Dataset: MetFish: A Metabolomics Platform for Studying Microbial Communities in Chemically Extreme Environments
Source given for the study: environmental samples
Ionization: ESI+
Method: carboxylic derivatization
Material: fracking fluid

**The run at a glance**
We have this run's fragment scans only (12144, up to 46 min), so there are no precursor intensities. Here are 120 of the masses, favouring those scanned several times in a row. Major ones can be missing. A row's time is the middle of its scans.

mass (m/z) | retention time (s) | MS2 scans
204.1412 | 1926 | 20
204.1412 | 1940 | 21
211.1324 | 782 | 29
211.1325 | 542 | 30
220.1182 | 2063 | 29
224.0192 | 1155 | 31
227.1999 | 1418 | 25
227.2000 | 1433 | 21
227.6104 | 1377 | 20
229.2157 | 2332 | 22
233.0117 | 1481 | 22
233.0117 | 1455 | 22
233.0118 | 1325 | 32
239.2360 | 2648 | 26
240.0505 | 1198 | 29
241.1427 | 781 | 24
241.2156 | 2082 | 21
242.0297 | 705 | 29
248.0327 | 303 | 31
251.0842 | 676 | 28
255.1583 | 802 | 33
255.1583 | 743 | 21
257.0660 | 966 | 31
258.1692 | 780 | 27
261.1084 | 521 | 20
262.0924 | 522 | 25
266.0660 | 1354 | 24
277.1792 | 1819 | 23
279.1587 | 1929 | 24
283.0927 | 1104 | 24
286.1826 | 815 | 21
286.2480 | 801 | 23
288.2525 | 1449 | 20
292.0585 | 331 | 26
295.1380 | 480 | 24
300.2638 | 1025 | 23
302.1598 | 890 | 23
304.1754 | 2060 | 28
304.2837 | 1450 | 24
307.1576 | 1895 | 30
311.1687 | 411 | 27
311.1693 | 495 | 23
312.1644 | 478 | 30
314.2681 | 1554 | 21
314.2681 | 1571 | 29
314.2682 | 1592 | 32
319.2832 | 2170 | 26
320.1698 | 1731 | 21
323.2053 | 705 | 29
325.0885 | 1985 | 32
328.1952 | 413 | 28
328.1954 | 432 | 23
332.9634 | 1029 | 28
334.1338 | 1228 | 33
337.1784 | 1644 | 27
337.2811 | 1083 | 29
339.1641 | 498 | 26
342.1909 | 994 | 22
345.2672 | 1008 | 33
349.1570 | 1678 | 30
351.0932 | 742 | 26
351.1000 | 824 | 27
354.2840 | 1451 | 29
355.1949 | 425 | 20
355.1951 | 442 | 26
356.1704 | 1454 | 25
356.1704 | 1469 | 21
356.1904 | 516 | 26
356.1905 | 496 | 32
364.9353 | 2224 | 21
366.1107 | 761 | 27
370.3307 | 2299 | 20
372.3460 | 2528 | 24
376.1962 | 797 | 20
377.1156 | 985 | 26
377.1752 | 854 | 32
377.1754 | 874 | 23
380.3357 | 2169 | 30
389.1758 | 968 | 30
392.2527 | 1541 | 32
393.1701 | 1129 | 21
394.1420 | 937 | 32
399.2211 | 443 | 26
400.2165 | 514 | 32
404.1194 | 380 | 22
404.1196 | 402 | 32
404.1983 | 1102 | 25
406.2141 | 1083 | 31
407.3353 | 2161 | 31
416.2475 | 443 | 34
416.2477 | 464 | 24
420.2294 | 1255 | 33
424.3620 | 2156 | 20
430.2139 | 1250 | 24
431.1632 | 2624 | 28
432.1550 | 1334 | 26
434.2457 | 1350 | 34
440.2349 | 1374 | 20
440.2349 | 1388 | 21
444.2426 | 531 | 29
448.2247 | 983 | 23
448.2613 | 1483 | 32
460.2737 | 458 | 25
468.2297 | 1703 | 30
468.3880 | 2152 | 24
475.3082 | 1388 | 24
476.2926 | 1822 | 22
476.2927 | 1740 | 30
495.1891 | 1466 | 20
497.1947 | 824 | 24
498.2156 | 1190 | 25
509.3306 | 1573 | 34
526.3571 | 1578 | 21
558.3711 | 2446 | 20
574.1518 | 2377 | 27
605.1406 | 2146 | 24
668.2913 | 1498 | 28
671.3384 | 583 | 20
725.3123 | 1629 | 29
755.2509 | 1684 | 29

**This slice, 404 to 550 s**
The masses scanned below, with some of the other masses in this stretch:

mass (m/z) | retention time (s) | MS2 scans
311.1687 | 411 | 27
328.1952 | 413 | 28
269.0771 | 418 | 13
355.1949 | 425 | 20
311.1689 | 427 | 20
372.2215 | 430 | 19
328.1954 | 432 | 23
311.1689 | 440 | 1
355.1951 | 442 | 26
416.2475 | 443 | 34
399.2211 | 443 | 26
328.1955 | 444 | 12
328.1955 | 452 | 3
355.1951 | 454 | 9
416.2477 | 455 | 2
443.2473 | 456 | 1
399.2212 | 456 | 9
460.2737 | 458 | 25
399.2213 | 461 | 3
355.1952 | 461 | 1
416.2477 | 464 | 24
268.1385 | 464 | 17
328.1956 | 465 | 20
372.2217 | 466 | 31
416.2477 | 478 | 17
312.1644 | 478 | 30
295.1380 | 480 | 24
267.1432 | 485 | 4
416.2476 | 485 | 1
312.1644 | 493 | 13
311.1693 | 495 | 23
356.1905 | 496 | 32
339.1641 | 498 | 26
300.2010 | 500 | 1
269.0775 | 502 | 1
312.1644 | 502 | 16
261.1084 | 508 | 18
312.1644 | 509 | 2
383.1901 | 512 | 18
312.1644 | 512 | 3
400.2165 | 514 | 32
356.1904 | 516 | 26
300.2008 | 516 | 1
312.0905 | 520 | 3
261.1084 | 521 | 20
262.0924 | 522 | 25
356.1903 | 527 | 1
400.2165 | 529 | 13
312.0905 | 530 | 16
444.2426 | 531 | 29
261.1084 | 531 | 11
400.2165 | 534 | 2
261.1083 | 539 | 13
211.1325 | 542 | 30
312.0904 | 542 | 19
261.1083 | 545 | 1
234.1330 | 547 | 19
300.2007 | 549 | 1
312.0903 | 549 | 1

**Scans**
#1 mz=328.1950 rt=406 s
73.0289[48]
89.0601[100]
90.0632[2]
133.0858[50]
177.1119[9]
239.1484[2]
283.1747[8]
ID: Likely O=COCCOCCOCCOCCOCCOCCO (C13H26O8, [M+NH4]+).
Structure candidates for C13H26O8 [M+NH4]+, most likely first:
  O=COCCOCCOCCOCCOCCOCCO: 75%
  not listed: 25%
Fragment ions:
  m/z 283.1747 C12H27O7+
  m/z 177.1119 C8H17O4+ (piece *CCOCCOCCOCCO)
  m/z 133.0858 C6H13O3+ (piece *CCOCCOCCO)
  m/z 89.0601 C4H9O2+ (piece *CCOCCO)
  m/z 73.0289 C3H5O2+

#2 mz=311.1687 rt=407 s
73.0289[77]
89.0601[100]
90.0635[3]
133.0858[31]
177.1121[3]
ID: Comes out with scan 1, and the two masses fit one molecule, C13H26O8, as [M+NH4]+ there and [M+H]+ here. Likely O=COCCOCCOCCOCCOCCOCCO (C13H26O8, [M+H]+).
Structure candidates for C13H26O8 [M+H]+, most likely first:
  O=COCCOCCOCCOCCOCCOCCO: 71%
  O=C(O)CCOCCOCCOCCOCCOCCO: 3%
  not listed: 26%
Fragment ions:
  m/z 133.0858 C6H13O3+ (piece *CCOCCOCCO)
  m/z 89.0601 C4H9O2+ (piece *CCOCCO)
  m/z 73.0289 C3H5O2+

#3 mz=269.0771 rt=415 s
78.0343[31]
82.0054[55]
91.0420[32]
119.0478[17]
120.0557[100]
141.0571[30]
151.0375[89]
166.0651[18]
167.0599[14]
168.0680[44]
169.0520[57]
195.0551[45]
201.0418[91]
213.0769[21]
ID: Tentative composition C12H9N6O2+.
Structure candidates for C12H8N6O2 [M+H]+, most likely first:
  5-(benzotriazol-1-yloxy)-2H-benzotriazol-4-ol, Oc1c(On2nnc3ccccc32)ccc2n[nH]nc12: 20%
  O=[N+]([O-])c1ccccc1N=Nn1nnc2ccccc21 (in silico): 7%
  not listed: 73%
Fragment ions:
  m/z 213.0769 C11H9N4O+
  m/z 201.0418 C9H5N4O2+
  m/z 169.0520 C9H5N4+
  m/z 120.0557 C6H6N3+
  m/z 119.0478 C6H5N3+•
  m/z 91.0420 C6H5N+•
  m/z 82.0054 C4H2O2+•
  m/z 78.0343 C5H4N+

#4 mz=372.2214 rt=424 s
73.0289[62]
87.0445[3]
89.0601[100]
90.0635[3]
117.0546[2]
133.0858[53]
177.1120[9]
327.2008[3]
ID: Likely formula C15H30O9 ([M+NH4]+, ion C15H34NO9+).
Structure candidates for C15H30O9 [M+NH4]+, most likely first:
  O=COCCOCCOCCOCCOCCOCCOCCO (in silico): 22%
  O=C(O)CCOCCOCCOCCOCCOCCOCCO: 5%
  not listed: 73%
Fragment ions:
  m/z 177.1120 C8H17O4+
  m/z 133.0858 C6H13O3+
  m/z 89.0601 C4H9O2+
  m/z 73.0289 C3H5O2+

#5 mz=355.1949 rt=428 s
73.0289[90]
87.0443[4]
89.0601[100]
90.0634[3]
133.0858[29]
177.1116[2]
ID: Likely formula C15H30O9 ([M+H]+, ion C15H31O9+). Class: Carboxylic acids and derivatives.
Structure candidates for C15H30O9 [M+H]+, most likely first:
  O=COCCOCCOCCOCCOCCOCCOCCO (in silico): 22%
  not listed: 78%
Fragment ions:
  m/z 133.0858 C6H13O3+
  m/z 89.0601 C4H9O2+
  m/z 87.0443 C4H7O2+
  m/z 73.0289 C3H5O2+

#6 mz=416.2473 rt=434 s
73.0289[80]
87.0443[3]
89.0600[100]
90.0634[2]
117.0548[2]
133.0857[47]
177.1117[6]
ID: Likely formula C17H34O10 ([M+NH4]+, ion C17H38NO10+).
Structure candidates for C17H34O10 [M+NH4]+, most likely first:
  O=COCCOCCOCCOCCOCCOCCOCCOCCO (in silico): 21%
  not listed: 79%
Fragment ions:
  m/z 177.1117 C8H17O4+
  m/z 133.0857 C6H13O3+
  m/z 89.0600 C4H9O2+
  m/z 73.0289 C3H5O2+

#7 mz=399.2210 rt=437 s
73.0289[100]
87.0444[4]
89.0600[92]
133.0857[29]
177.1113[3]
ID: Appears at about the same time as scan 6, and together they fit one molecule, C17H34O10, as [M+NH4]+ there and [M+H]+ here. So this ion is probably C17H35O10+.
Structure candidates for C17H34O10 [M+H]+, most likely first:
  O=COCCOCCOCCOCCOCCOCCOCCOCCO (in silico): 17%
  O=C(O)CCOCCOCCOCCOCCOCCOCCOCCO: 15%
  not listed: 68%
Fragment ions:
  m/z 133.0857 C6H13O3+
  m/z 89.0600 C4H9O2+
  m/z 73.0289 C3H5O2+

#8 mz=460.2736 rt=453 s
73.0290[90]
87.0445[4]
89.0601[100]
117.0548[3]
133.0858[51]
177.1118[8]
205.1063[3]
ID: Likely formula C19H38O11 ([M+NH4]+, ion C19H42NO11+).
Structure candidates for C19H38O11 [M+NH4]+, most likely first:
  O=COCCOCCOCCOCCOCCOCCOCCOCCOCCO (in silico): 21%
  not listed: 79%
Fragment ions:
  m/z 177.1118 C8H17O4+
  m/z 133.0858 C6H13O3+
  m/z 89.0601 C4H9O2+
  m/z 73.0290 C3H5O2+

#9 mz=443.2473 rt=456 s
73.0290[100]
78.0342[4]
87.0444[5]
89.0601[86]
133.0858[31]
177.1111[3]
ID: Appears at about the same time as scan 8, and together they fit one molecule, C19H38O11, as [M+NH4]+ there and [M+H]+ here. So this ion is probably C19H39O11+.
Structure candidates for C19H38O11 [M+H]+, most likely first:
  O=COCCOCCOCCOCCOCCOCCOCCOCCOCCO (in silico): 17%
  O=C(O)CCOCCOCCOCCOCCOCCOCCOCCOCCO: 5%
  not listed: 78%
Fragment ions:
  m/z 133.0858 C6H13O3+
  m/z 89.0601 C4H9O2+
  m/z 87.0444 C4H7O2+
  m/z 73.0290 C3H5O2+

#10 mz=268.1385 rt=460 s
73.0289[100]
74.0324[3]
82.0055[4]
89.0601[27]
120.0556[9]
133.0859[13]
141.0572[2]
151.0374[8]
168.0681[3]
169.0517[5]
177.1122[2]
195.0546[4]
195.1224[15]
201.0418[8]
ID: Likely formula C10H18O7 ([M+NH4]+, ion C10H22NO7+).
Structure candidates for C10H18O7 [M+NH4]+, most likely first:
  2-[2-[2-(2-formyloxyethoxy)ethoxy]ethoxy]ethyl formate, O=COCCOCCOCCOCCOC=O: 44%
  O=CC(=O)OCCOCCOCCOCCO (in silico): 6%
  not listed: 50%
Fragment ions:
  m/z 195.1224 C8H19O5+
  m/z 133.0859 C6H13O3+
  m/z 89.0601 C4H9O2+
  m/z 73.0289 C3H5O2+

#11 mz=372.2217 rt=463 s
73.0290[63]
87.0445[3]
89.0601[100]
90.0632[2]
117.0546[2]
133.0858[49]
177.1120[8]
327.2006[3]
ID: Likely formula C15H30O9 ([M+NH4]+, ion C15H34NO9+). Class: Carboxylic acids and derivatives.
Structure candidates for C15H30O9 [M+NH4]+, most likely first:
  O=COCCOCCOCCOCCOCCOCCOCCO (in silico): 22%
  O=C(O)CCOCCOCCOCCOCCOCCOCCO: 5%
  not listed: 73%
Fragment ions:
  m/z 177.1120 C8H17O4+
  m/z 133.0858 C6H13O3+
  m/z 89.0601 C4H9O2+
  m/z 73.0290 C3H5O2+

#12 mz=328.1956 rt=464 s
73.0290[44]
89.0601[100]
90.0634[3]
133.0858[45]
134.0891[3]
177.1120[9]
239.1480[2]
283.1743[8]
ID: Likely O=COCCOCCOCCOCCOCCOCCO (C13H26O8, [M+NH4]+).
Structure candidates for C13H26O8 [M+NH4]+, most likely first:
  O=COCCOCCOCCOCCOCCOCCO: 75%
  not listed: 25%
Fragment ions:
  m/z 177.1120 C8H17O4+ (piece *CCOCCOCCOCCO)
  m/z 133.0858 C6H13O3+ (piece *CCOCCOCCO)
  m/z 89.0601 C4H9O2+ (piece *CCOCCO)
  m/z 73.0290 C3H5O2+

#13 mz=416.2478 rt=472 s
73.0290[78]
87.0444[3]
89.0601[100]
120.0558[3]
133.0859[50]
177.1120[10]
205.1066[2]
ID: Likely formula C17H34O10 ([M+NH4]+, ion C17H38NO10+).
Structure candidates for C17H34O10 [M+NH4]+, most likely first:
  O=COCCOCCOCCOCCOCCOCCOCCOCCO (in silico): 21%
  not listed: 79%
Fragment ions:
  m/z 177.1120 C8H17O4+
  m/z 133.0859 C6H13O3+
  m/z 89.0601 C4H9O2+
  m/z 73.0290 C3H5O2+

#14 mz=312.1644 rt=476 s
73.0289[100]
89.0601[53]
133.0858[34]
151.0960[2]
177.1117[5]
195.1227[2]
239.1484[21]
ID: Likely formula C12H22O8 ([M+NH4]+, ion C12H26NO8+). Class: Carboxylic acids and derivatives.
Structure candidates for C12H22O8 [M+NH4]+, most likely first:
  O=COCCOCCOCCOCCOCCOC=O (in silico): 18%
  not listed: 82%
Fragment ions:
  m/z 239.1484 C10H23O6+
  m/z 177.1117 C8H17O4+
  m/z 133.0858 C6H13O3+
  m/z 89.0601 C4H9O2+
  m/z 73.0289 C3H5O2+

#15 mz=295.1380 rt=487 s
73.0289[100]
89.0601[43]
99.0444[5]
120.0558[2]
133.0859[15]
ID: Elutes with scan 14, and the two masses fit one molecule, C12H22O8, as [M+NH4]+ there and [M+H]+ here. The ion is then C12H23O8+.
Structure candidates for C12H22O8 [M+H]+, most likely first:
  O=COCCOCCOCCOCCOCCOC=O (in silico): 13%
  O=C(O)CCOCCOCCOCCOCCC(=O)O: 6%
  not listed: 81%
Fragment ions:
  m/z 133.0859 C6H13O3+
  m/z 99.0444 C5H7O2+
  m/z 89.0601 C4H9O2+
  m/z 73.0289 C3H5O2+

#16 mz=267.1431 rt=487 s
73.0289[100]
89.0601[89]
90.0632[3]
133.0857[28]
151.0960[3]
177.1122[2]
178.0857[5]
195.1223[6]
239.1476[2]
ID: Likely formula C11H22O7 ([M+H]+, ion C11H23O7+).
Structure candidates for C11H22O7 [M+H]+, most likely first:
  O=COCCOCCOCCOCCOCCO (in silico): 22%
  not listed: 78%
Fragment ions:
  m/z 195.1223 C8H19O5+
  m/z 133.0857 C6H13O3+
  m/z 89.0601 C4H9O2+
  m/z 73.0289 C3H5O2+

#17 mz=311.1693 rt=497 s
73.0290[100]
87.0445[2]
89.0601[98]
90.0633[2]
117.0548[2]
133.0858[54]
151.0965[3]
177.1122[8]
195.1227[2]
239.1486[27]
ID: Likely O=COCCOCCOCCOCCOCCOCCO (C13H26O8, [M+H]+).
Structure candidates for C13H26O8 [M+H]+, most likely first:
  O=COCCOCCOCCOCCOCCOCCO: 71%
  O=C(O)CCOCCOCCOCCOCCOCCO: 3%
  not listed: 26%
Fragment ions:
  m/z 239.1486 C10H23O6+
  m/z 177.1122 C8H17O4+ (piece *CCOCCOCCOCCO)
  m/z 133.0858 C6H13O3+ (piece *CCOCCOCCO)
  m/z 89.0601 C4H9O2+ (piece *CCOCCO)
  m/z 73.0290 C3H5O2+

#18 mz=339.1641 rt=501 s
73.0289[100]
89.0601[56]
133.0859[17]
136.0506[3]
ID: Likely formula C14H26O9 ([M+H]+, ion C14H27O9+).
Structure candidates for C14H26O9 [M+H]+, most likely first:
  O=C(O)CCOCCOCCOCCOCCOCCC(=O)O: 43%
  O=COCCOCCOCCOCCOCCOCCOC=O (in silico): 5%
  not listed: 52%
Fragment ions:
  m/z 133.0859 C6H13O3+
  m/z 89.0601 C4H9O2+
  m/z 73.0289 C3H5O2+

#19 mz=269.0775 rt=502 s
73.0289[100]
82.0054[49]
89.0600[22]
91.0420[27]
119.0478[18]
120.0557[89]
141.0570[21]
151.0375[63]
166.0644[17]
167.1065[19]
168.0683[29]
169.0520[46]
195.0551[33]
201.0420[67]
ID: By mass alone: 120.0557 C6H6N3+, 89.0600 C4H9O2+, 73.0289 C3H5O2+. Formula: undetermined. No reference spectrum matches.

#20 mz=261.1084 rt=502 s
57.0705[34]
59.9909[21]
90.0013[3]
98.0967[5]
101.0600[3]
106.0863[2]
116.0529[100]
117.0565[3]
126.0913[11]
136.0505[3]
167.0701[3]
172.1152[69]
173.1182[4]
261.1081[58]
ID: Ranked ion formulas (unconfirmed): C11H21N2OS2+ 0.70. If right, neutral C11H20N2OS2, [M+H]+. Assuming C11H21N2OS2+: peaks explained: 172.1152 C9H18NS+, 126.0913 C7H12NO+, 116.0529 C5H10NS+, 98.0967 C6H12N+, 59.9909 CH2NS+, 57.0705 C4H9+. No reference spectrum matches.

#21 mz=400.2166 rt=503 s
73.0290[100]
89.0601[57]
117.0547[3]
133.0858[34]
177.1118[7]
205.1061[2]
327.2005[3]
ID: Tentative composition C16H34NO10+.
Structure candidates for C16H30O10 [M+NH4]+, most likely first:
  O=C(O)CCOCCOCCOCCOCCOCCOCCC(=O)O: 38%
  O=COCCOCCOCCOCCOCCOCCOCCOC=O (in silico): 3%
  not listed: 59%
Fragment ions:
  m/z 177.1118 C8H17O4+
  m/z 133.0858 C6H13O3+
  m/z 89.0601 C4H9O2+
  m/z 73.0290 C3H5O2+

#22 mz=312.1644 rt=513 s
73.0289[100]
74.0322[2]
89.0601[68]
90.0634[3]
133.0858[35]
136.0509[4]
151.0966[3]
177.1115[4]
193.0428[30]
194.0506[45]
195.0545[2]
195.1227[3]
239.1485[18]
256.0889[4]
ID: Likely formula C12H22O8 ([M+NH4]+, ion C12H26NO8+). Class: Carboxylic acids and derivatives.
Structure candidates for C12H22O8 [M+NH4]+, most likely first:
  O=COCCOCCOCCOCCOCCOC=O (in silico): 18%
  not listed: 82%
Fragment ions:
  m/z 239.1485 C10H23O6+
  m/z 177.1115 C8H17O4+
  m/z 133.0858 C6H13O3+
  m/z 89.0601 C4H9O2+
  m/z 73.0289 C3H5O2+

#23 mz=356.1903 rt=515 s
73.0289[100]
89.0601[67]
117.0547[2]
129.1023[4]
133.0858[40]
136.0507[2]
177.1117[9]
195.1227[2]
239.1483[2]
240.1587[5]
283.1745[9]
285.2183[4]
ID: Likely formula C14H26O9 ([M+NH4]+, ion C14H30NO9+).
Structure candidates for C14H26O9 [M+NH4]+, most likely first:
  O=C(O)CCOCCOCCOCCOCCOCCC(=O)O: 34%
  O=COCCOCCOCCOCCOCCOCCOC=O (in silico): 6%
  not listed: 60%
Fragment ions:
  m/z 177.1117 C8H17O4+
  m/z 133.0858 C6H13O3+
  m/z 89.0601 C4H9O2+
  m/z 73.0289 C3H5O2+

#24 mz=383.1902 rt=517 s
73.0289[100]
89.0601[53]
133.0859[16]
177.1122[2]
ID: Tentative composition C16H31O10+.
Structure candidates for C16H30O10 [M+H]+, most likely first:
  O=C(O)CCOCCOCCOCCOCCOCCOCCC(=O)O: 11%
  O=COCCOCCOCCOCCOCCOCCOCCOC=O (in silico): 5%
  not listed: 84%
Fragment ions:
  m/z 133.0859 C6H13O3+
  m/z 89.0601 C4H9O2+
  m/z 73.0289 C3H5O2+

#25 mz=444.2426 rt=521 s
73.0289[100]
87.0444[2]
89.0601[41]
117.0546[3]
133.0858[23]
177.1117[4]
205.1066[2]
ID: Likely formula C18H34O11 ([M+NH4]+, ion C18H38NO11+). Class: Carboxylic acids and derivatives.
Structure candidates for C18H34O11 [M+NH4]+, most likely first:
  O=C(O)CCOCCOCCOCCOCCOCCOCCOCCC(=O)O: 15%
  O=COCCOCCOCCOCCOCCOCCOCCOCCOC=O (in silico): 14%
  not listed: 71%
Fragment ions:
  m/z 133.0858 C6H13O3+
  m/z 89.0601 C4H9O2+
  m/z 73.0289 C3H5O2+

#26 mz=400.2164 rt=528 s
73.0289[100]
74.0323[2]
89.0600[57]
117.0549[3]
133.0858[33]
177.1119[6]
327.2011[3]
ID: Tentative composition C16H34NO10+.
Structure candidates for C16H30O10 [M+NH4]+, most likely first:
  O=C(O)CCOCCOCCOCCOCCOCCOCCC(=O)O: 38%
  O=COCCOCCOCCOCCOCCOCCOCCOC=O (in silico): 3%
  not listed: 59%
Fragment ions:
  m/z 177.1119 C8H17O4+
  m/z 133.0858 C6H13O3+
  m/z 89.0600 C4H9O2+
  m/z 73.0289 C3H5O2+

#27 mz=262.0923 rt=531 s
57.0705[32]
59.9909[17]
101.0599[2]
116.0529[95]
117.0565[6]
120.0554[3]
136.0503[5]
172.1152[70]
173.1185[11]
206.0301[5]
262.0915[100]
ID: By mass alone: 136.0503 C6H6N3O+, 57.0705 C4H9+. Formula: undetermined. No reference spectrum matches.

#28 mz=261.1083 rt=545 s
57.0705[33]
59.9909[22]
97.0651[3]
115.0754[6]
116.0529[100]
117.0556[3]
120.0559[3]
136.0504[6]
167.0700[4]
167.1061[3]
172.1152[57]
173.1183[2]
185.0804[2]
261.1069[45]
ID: By mass alone: 115.0754 C6H11O2+, 57.0705 C4H9+. Formula: undetermined. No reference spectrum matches.

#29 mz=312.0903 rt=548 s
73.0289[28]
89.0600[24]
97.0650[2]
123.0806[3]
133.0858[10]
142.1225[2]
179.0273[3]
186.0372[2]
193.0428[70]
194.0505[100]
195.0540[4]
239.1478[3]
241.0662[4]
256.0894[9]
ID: Tentative composition C15H14N5OS+.
Fragment ions:
  m/z 194.0505 C7H8N5S+
  m/z 193.0428 C9H9N2OS+

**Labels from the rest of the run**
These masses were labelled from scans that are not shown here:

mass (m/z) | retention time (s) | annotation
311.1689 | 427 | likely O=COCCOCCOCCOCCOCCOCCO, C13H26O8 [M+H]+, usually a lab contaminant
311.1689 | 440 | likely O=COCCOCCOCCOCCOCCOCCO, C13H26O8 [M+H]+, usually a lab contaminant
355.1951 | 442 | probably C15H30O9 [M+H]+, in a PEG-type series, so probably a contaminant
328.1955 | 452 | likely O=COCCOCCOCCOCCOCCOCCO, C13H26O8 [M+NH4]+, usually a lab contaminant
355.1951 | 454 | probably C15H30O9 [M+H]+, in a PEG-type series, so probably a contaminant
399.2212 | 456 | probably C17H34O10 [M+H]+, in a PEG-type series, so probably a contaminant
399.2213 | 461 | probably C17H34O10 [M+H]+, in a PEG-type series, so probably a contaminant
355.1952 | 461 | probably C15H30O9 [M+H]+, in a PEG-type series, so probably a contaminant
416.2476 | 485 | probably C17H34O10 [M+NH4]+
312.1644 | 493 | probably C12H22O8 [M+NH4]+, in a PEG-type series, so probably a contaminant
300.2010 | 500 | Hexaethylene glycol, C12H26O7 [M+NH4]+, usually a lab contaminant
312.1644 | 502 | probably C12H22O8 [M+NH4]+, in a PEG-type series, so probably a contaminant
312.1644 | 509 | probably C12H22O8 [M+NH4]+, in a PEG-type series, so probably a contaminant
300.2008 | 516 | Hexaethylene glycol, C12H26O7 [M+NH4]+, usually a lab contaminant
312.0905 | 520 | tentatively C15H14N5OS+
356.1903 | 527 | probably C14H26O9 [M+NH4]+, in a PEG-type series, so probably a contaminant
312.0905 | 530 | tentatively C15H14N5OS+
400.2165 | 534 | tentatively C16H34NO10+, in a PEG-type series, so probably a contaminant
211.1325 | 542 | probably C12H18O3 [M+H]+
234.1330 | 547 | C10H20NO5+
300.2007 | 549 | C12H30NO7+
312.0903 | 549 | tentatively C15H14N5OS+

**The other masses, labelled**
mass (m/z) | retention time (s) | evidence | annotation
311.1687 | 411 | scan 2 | likely O=COCCOCCOCCOCCOCCOCCO, C13H26O8 [M+H]+, usually a lab contaminant
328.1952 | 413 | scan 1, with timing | probably [M+NH4]+ of the molecule that gives 311.1687 (likely O=COCCOCCOCCOCCOCCOCCO), usually a lab contaminant
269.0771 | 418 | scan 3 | tentatively C12H9N6O2+
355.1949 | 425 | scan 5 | probably C15H30O9 [M+H]+, in a PEG-type series, so probably a contaminant
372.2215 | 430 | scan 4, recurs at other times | probably C15H30O9 [M+NH4]+ (perhaps background, or a peak's tail)
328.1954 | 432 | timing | probably [M+NH4]+ of the molecule that gives 311.1689 (likely O=COCCOCCOCCOCCOCCOCCO), usually a lab contaminant
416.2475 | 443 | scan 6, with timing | probably [M+NH4]+ of the molecule that gives 399.2211 (C17H34O10), in a PEG-type series, so probably a contaminant
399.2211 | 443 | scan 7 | probably C17H34O10 [M+H]+, in a PEG-type series, so probably a contaminant
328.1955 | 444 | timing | probably [M+NH4]+ of the molecule that gives 311.1689 (likely O=COCCOCCOCCOCCOCCOCCO), usually a lab contaminant
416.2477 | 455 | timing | probably [M+NH4]+ of the molecule that gives 399.2212 (C17H34O10), in a PEG-type series, so probably a contaminant
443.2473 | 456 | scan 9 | probably C19H38O11 [M+H]+, in a PEG-type series, so probably a contaminant
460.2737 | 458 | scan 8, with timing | probably [M+NH4]+ of the molecule that gives 443.2473 (C19H38O11), in a PEG-type series, so probably a contaminant
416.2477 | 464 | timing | probably [M+NH4]+ of the molecule that gives 399.2213 (C17H34O10), in a PEG-type series, so probably a contaminant
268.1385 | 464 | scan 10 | probably C10H18O7 [M+NH4]+, in a PEG-type series, so probably a contaminant
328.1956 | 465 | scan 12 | likely O=COCCOCCOCCOCCOCCOCCO, C13H26O8 [M+NH4]+, usually a lab contaminant
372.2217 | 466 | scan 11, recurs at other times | probably C15H30O9 [M+NH4]+ (perhaps background, or a peak's tail)
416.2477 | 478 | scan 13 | probably C17H34O10 [M+NH4]+
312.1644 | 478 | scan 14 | probably C12H22O8 [M+NH4]+, in a PEG-type series, so probably a contaminant
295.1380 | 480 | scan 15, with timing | probably [M+H]+ of the molecule that gives 312.1644 (C12H22O8), in a PEG-type series, so probably a contaminant
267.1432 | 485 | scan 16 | probably C11H22O7 [M+H]+, in a PEG-type series, so probably a contaminant
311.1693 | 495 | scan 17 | likely O=COCCOCCOCCOCCOCCOCCO, C13H26O8 [M+H]+, usually a lab contaminant
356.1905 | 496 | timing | probably [M+NH4]+ of the molecule that gives 339.1641 (C14H26O9)
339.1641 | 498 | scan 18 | probably C14H26O9 [M+H]+
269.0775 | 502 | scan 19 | unassigned
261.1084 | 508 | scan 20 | unassigned
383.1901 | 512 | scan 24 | tentatively C16H31O10+
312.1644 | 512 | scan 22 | probably C12H22O8 [M+NH4]+, in a PEG-type series, so probably a contaminant
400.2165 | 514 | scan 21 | tentatively C16H34NO10+, in a PEG-type series, so probably a contaminant
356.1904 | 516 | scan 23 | probably C14H26O9 [M+NH4]+, in a PEG-type series, so probably a contaminant
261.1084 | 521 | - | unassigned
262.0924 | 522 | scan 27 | unassigned
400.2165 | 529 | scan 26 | tentatively C16H34NO10+, in a PEG-type series, so probably a contaminant
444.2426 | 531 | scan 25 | probably C18H34O11 [M+NH4]+, in a PEG-type series, so probably a contaminant
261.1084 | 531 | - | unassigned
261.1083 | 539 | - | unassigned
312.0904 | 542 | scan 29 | tentatively C15H14N5OS+
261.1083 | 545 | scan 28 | unassigned

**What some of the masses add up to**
- At 411 s, 2 masses probably come from one molecule, likely O=COCCOCCOCCOCCOCCOCCO (C13H26O8), usually a lab contaminant: 311.1687 [M+H]+ and 328.1952 [M+NH4]+.
- At 427 s, 2 masses probably come from one molecule, likely O=COCCOCCOCCOCCOCCOCCO (C13H26O8), usually a lab contaminant: 311.1689 [M+H]+ and 328.1954 [M+NH4]+.
- At 440 s, 2 masses probably come from one molecule, likely O=COCCOCCOCCOCCOCCOCCO (C13H26O8), usually a lab contaminant: 311.1689 [M+H]+ and 328.1955 [M+NH4]+.
- At 443 s, 2 masses probably come from one molecule, C17H34O10, in a PEG-type series, so probably a contaminant: 399.2211 [M+H]+ and 416.2475 [M+NH4]+.
- At 456 s, 2 masses probably come from one molecule, C19H38O11, in a PEG-type series, so probably a contaminant: 443.2473 [M+H]+ and 460.2737 [M+NH4]+.
- At 456 s, 2 masses probably come from one molecule, C17H34O10, in a PEG-type series, so probably a contaminant: 399.2212 [M+H]+ and 416.2477 [M+NH4]+.
- At 461 s, 2 masses probably come from one molecule, C17H34O10, in a PEG-type series, so probably a contaminant: 399.2213 [M+H]+ and 416.2477 [M+NH4]+.
- At 478 s, 2 masses probably come from one molecule, C12H22O8, in a PEG-type series, so probably a contaminant: 312.1644 [M+NH4]+ and 295.1380 [M+H]+.
- At 498 s, 2 masses probably come from one molecule, C14H26O9: 339.1641 [M+H]+ and 356.1905 [M+NH4]+.